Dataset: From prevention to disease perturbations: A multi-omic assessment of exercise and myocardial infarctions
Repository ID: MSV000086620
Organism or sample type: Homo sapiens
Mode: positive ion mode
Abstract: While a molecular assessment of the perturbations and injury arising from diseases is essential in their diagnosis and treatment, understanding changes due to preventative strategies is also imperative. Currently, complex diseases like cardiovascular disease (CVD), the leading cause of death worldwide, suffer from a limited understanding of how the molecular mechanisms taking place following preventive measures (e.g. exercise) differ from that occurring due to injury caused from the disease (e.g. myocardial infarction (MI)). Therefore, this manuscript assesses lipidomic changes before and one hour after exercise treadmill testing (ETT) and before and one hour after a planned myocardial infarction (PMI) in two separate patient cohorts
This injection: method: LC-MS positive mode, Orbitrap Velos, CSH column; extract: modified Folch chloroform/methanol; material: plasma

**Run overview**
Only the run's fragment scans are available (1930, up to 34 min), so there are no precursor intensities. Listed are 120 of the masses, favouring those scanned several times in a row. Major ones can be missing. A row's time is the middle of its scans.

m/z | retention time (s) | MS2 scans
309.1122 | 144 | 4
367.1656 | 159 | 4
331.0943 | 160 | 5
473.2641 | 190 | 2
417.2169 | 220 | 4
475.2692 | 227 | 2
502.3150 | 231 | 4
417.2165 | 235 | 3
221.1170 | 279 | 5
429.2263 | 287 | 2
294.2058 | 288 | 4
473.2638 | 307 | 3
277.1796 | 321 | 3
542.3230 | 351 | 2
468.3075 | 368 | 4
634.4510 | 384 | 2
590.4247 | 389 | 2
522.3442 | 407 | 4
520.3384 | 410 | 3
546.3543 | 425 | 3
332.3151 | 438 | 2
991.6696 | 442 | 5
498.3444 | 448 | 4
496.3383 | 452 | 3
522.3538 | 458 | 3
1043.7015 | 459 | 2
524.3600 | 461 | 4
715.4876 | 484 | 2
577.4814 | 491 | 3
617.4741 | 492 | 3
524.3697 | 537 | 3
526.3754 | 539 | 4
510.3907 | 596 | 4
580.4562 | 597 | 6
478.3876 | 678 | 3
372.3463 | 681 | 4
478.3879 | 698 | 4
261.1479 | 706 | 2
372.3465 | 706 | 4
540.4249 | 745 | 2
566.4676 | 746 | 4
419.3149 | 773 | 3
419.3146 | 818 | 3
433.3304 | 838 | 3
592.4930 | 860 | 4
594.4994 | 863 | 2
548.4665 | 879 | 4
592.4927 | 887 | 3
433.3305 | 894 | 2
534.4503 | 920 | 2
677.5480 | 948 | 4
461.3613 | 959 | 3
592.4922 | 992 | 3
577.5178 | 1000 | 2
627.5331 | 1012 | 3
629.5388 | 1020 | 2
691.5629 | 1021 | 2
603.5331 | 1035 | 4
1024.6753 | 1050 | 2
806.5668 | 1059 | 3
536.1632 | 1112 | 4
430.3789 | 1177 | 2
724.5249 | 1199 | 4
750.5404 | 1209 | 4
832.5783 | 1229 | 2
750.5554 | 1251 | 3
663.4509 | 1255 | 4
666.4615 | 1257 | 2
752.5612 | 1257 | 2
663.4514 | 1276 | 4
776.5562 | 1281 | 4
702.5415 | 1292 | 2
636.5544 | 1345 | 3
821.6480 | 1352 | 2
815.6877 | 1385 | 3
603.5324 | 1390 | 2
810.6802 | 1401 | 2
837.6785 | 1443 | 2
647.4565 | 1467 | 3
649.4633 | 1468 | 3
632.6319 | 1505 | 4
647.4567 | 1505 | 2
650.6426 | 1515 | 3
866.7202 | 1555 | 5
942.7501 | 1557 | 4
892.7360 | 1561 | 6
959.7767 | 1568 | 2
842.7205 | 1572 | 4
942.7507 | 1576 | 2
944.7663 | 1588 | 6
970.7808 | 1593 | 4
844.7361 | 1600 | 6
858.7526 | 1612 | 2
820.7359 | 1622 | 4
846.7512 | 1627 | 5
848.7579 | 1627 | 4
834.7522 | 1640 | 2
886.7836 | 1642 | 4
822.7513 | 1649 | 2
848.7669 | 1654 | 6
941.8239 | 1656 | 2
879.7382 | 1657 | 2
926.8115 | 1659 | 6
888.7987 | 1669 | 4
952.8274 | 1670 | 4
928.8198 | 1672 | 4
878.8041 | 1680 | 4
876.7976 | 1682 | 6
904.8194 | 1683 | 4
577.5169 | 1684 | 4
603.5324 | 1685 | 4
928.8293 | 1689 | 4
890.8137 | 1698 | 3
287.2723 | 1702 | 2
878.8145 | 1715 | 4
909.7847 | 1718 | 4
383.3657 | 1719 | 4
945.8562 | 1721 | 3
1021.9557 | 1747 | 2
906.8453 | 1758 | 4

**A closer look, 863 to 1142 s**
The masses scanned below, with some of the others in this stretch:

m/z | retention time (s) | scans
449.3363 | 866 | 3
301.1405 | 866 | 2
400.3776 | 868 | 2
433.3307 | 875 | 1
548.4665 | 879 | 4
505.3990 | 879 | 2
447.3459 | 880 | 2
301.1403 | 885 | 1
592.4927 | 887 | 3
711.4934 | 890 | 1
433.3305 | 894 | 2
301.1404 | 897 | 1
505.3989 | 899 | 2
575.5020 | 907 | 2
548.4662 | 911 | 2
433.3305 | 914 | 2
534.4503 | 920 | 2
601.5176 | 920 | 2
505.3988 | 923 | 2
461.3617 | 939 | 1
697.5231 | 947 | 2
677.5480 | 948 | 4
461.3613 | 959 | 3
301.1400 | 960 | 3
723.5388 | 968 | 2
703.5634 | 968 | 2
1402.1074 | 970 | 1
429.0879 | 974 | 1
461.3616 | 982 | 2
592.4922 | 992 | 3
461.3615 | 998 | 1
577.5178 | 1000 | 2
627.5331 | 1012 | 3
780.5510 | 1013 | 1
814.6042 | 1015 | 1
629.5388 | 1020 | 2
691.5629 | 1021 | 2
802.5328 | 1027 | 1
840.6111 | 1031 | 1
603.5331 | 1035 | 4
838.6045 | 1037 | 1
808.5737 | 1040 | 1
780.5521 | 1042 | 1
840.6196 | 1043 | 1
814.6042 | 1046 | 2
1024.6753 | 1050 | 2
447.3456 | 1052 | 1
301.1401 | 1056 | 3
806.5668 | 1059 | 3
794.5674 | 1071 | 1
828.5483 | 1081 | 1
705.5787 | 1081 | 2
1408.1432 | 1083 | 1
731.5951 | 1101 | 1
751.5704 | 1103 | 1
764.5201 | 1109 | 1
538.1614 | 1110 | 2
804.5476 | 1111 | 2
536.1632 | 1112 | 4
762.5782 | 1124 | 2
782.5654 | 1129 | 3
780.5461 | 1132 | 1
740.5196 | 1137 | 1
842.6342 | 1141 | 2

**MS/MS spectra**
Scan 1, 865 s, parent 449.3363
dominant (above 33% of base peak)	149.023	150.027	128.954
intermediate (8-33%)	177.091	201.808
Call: Ion formula probably C26H45N2O4+. This scan alone may not settle the call.

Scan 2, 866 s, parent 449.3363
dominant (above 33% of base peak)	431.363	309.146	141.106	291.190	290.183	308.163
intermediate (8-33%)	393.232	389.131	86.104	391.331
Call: Ion formula probably C26H45N2O4+. This scan alone may not settle the call. Some main peaks are unassigned, so the spectrum may be mixed.

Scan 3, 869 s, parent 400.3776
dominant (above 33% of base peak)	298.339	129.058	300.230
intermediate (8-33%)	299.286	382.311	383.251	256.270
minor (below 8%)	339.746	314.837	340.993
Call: Ion formula probably C24H50NO3+. Some main peaks are unassigned, so the spectrum may be mixed.

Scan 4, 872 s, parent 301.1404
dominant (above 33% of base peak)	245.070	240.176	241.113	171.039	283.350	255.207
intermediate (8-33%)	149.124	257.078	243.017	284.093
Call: Ion formula probably C16H22NaO4+. This scan alone may not settle the call.

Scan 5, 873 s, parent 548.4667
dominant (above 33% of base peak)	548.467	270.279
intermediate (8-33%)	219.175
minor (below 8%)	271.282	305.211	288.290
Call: Formula candidates: C34H62NO4+ 0.84. Assuming C34H62NO4+: fragments: 305.211 C19H29O3+, 270.279 C17H36NO+, 219.175 C15H23O+. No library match.

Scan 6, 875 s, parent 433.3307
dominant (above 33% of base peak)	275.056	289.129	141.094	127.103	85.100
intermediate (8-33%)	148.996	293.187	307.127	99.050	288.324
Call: Ion formula probably C27H45O4+. This scan alone may not settle the call. Some main peaks are unassigned, so the spectrum may be mixed.

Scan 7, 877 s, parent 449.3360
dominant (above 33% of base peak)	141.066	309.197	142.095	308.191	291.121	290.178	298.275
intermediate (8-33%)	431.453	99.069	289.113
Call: Ion formula probably C26H45N2O4+. Some main peaks are unassigned, so the spectrum may be mixed.

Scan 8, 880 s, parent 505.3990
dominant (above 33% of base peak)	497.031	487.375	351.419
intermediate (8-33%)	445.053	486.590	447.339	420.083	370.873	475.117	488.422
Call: Ion formula probably C30H53N2O4+. This scan alone may not settle the call. Some main peaks are unassigned, so the spectrum may be mixed.

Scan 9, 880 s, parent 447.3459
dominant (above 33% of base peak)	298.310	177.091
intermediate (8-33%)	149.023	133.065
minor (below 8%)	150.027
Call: Ion formula probably C28H47O4+. This scan alone may not settle the call.

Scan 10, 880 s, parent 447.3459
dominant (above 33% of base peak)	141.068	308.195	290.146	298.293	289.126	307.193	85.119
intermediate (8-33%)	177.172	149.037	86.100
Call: Ion formula probably C28H47O4+. Some main peaks are unassigned, so the spectrum may be mixed.

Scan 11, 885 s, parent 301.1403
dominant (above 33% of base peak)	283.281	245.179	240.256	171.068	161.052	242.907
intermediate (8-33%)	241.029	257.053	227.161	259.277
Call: Ion formula probably C16H22NaO4+.

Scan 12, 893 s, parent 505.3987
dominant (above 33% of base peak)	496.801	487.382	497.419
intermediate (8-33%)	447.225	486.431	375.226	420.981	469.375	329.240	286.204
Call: Ion formula probably C30H53N2O4+. This scan alone may not settle the call. Some main peaks are unassigned, so the spectrum may be mixed.

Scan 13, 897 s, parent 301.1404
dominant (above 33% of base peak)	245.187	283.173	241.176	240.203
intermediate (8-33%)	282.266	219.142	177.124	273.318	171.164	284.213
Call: Ion formula probably C16H22NaO4+.

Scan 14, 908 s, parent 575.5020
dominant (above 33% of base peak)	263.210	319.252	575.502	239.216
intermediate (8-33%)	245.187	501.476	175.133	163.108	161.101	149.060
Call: Ion formula probably C37H67O4+. This scan alone may not settle the call. Some main peaks are unassigned, so the spectrum may be mixed.

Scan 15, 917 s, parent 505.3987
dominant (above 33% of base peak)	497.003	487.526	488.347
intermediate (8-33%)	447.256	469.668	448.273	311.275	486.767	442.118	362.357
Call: Likely siloxane background ion. This scan alone may not settle the call. Confidence 0.93.

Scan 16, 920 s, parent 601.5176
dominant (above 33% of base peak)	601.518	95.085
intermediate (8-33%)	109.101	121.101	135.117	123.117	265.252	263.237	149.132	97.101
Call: Ion C39H69O4+, likely [M+H-H2O]+ of C39H70O5; structure open. Confidence 0.84.
Peak assignments: 601.518 = C39H69O4+ precursor; 265.252 = C18H33O+; 263.237 = C18H31O+; 149.132 = C11H17+; 135.117 = C10H15+; 123.117 = C9H15+; 121.101 = C9H13+; 109.101 = C8H13+; 97.101 = C7H13+; 95.085 = C7H11+

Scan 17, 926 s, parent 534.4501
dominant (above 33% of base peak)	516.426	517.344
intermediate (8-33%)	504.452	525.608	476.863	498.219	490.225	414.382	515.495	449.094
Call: Ion formula probably C33H60NO4+. This scan alone may not settle the call. Some main peaks are unassigned, so the spectrum may be mixed.

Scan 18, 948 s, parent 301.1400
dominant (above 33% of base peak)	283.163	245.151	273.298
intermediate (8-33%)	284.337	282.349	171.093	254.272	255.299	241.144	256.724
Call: Ion formula probably C16H22NaO4+.

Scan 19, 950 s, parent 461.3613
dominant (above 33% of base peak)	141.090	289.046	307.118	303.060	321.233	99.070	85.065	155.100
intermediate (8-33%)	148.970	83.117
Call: Ion formula C29H49O4+; adduct and structure open. This scan alone may not settle the call. Some main peaks are unassigned, so the spectrum may be mixed.

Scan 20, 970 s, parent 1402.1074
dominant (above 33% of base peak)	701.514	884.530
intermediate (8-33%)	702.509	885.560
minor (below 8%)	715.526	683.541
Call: Ion formula probably C78H155N4O12P2+. Another ion of the same compound would help confirm this. Some main peaks are unassigned, so the spectrum may be mixed.

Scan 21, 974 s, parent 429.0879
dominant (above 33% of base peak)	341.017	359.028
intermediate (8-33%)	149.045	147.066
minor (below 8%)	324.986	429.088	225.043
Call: Likely siloxane background ion. Confidence 0.95.

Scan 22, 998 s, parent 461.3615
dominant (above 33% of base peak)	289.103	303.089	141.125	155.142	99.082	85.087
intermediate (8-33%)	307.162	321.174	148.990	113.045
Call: Ion formula C29H49O4+; adduct and structure open. This scan alone may not settle the call. Some main peaks are unassigned, so the spectrum may be mixed.

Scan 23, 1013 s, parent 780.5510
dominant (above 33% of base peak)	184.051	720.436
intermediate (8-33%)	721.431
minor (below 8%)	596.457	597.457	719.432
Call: Likely the lipid PC 36:5 (C44H78NO8P, [M+H]+). Confidence 0.84.

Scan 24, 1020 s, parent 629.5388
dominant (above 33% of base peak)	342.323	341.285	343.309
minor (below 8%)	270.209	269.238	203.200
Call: Ion formula probably C41H71O4+. What was isolated is the M+2 isotope of that ion.

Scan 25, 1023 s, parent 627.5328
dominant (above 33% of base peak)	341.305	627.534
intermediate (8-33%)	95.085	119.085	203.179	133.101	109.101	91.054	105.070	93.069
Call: Ion formula probably C41H71O4+.
Peak assignments: 627.534 = C41H71O4+ precursor; 341.305 = C21H41O3+; 203.179 = C15H23+; 133.101 = C10H13+; 119.085 = C9H11+; 109.101 = C8H13+; 105.070 = C8H9+; 95.085 = C7H11+; 93.069 = C7H9+; 91.054 = C7H7+

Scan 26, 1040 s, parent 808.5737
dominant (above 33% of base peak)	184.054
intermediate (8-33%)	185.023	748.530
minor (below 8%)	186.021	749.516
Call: Ion formula probably C46H81NO8P+. What was isolated is the M+2 isotope of that ion.

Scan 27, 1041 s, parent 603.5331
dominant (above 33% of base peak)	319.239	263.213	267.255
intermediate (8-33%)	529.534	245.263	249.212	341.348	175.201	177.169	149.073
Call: Ion formula probably C39H71O4+. This scan alone may not settle the call. Some main peaks are unassigned, so the spectrum may be mixed.

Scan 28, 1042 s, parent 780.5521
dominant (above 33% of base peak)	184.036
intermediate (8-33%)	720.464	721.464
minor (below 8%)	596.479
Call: Likely the lipid PC 36:5 (C44H78NO8P, [M+H]+). Confidence 0.75.
Peak assignments: 184.036 = C4H11NO5P+

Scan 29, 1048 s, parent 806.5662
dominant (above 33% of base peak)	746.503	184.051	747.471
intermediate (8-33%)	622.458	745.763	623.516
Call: Ion formula probably C46H81NO8P+. Some main peaks are unassigned, so the spectrum may be mixed.

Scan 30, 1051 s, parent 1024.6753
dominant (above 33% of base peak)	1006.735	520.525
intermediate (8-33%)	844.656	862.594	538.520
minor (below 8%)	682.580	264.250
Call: Ion formula probably C52H98NO18+. This scan alone may not settle the call. Some main peaks are unassigned, so the spectrum may be mixed.

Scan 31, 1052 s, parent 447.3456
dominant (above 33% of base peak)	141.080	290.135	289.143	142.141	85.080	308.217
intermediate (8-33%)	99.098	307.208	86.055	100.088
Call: Ion formula probably C28H47O4+. This scan alone may not settle the call. Some main peaks are unassigned, so the spectrum may be mixed.

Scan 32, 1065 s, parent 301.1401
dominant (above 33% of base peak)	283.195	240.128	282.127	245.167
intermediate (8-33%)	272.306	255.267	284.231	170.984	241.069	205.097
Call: Ion formula probably C16H22NaO4+. This scan alone may not settle the call.

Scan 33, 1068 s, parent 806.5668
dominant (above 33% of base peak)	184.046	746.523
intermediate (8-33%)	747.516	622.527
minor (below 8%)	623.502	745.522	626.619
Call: Ion formula probably C46H81NO8P+.

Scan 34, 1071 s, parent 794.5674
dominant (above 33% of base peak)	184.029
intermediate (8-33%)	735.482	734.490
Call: Ion formula probably C45H81NO8P+. This scan alone may not settle the call. Confidence 0.70.
Peak assignments: 734.490 = C42H71O8P+•; 184.029 = C8H9O3P+•

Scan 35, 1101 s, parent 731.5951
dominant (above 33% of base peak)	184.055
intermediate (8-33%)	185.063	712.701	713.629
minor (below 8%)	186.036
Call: Ion formula probably C41H82N2O6P+. What was isolated is the M+2 isotope of that ion.

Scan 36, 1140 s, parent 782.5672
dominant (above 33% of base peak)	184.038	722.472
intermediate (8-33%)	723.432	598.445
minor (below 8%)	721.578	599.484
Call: Likely the lipid PC 36:4 (C44H80NO8P, [M+H]+). Confidence 0.83.
Peak assignments: 599.484 = C42H63O2+; 598.445 = C30H65NO8P+; 184.038 = C11H6NO2+

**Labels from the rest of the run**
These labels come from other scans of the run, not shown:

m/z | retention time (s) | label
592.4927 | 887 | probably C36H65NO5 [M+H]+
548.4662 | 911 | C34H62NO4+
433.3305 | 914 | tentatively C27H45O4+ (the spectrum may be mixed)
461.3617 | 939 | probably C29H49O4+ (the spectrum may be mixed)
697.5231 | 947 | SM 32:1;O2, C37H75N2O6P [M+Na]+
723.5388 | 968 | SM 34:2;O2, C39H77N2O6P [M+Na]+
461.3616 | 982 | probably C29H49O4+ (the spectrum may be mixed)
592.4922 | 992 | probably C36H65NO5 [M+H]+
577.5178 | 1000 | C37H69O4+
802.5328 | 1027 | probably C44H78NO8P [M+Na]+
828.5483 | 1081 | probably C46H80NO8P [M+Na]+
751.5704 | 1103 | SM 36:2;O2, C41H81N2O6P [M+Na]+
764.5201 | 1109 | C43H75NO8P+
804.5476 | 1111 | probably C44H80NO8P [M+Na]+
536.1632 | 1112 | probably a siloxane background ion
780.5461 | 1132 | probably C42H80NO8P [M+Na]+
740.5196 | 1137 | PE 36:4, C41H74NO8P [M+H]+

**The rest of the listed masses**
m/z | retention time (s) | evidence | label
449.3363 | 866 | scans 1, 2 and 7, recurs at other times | tentatively C26H45N2O4+ (perhaps background, or a peak's tail)
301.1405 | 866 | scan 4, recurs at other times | tentatively C16H22NaO4+ (perhaps background, or a peak's tail)
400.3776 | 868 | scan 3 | tentatively C24H50NO3+ (the spectrum may be mixed)
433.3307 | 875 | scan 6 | tentatively C27H45O4+ (the spectrum may be mixed)
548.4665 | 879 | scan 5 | unknown
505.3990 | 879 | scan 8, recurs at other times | tentatively C30H53N2O4+ (the spectrum may be mixed) (perhaps background, or a peak's tail)
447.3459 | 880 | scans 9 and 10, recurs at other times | tentatively C28H47O4+ (perhaps background, or a peak's tail)
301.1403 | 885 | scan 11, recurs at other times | tentatively C16H22NaO4+ (perhaps background, or a peak's tail)
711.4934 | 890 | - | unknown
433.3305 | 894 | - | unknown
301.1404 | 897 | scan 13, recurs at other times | tentatively C16H22NaO4+ (perhaps background, or a peak's tail)
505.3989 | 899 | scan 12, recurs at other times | tentatively C30H53N2O4+ (the spectrum may be mixed) (perhaps background, or a peak's tail)
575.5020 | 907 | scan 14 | tentatively C37H67O4+ (the spectrum may be mixed)
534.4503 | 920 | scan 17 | tentatively C33H60NO4+ (the spectrum may be mixed)
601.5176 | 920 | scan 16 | probably C39H70O5 [M+H-H2O]+
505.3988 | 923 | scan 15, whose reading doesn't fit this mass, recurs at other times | unknown (perhaps background, or a peak's tail)
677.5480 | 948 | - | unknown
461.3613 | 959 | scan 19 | probably C29H49O4+ (the spectrum may be mixed)
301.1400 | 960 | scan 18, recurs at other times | tentatively C16H22NaO4+ (perhaps background, or a peak's tail)
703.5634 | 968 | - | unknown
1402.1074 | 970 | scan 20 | tentatively C78H155N4O12P2+ (the spectrum may be mixed)
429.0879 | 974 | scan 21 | probably a siloxane background ion
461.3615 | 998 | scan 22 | probably C29H49O4+ (the spectrum may be mixed)
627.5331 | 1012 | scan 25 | tentatively C41H71O4+
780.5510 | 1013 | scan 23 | likely PC 36:5, C44H78NO8P [M+H]+
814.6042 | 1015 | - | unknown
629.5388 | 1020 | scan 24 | perhaps an isotope peak of C41H71O4+
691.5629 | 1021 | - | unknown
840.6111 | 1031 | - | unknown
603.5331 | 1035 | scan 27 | tentatively C39H71O4+ (the spectrum may be mixed)
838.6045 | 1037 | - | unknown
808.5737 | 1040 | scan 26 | perhaps an isotope peak of C46H81NO8P+
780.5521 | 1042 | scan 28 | likely PC 36:5, C44H78NO8P [M+H]+
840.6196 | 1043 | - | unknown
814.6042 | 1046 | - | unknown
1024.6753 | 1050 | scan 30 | tentatively C52H98NO18+ (the spectrum may be mixed)
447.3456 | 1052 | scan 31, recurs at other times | tentatively C28H47O4+ (the spectrum may be mixed) (perhaps background, or a peak's tail)
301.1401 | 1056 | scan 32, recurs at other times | tentatively C16H22NaO4+ (perhaps background, or a peak's tail)
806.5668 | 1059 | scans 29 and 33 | tentatively C46H81NO8P+ (the spectrum may be mixed)
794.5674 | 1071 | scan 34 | tentatively C45H81NO8P+
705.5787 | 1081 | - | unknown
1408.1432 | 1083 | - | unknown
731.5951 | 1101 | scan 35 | perhaps an isotope peak of C41H82N2O6P+
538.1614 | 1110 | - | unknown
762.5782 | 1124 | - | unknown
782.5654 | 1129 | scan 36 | likely PC 36:4, C44H80NO8P [M+H]+
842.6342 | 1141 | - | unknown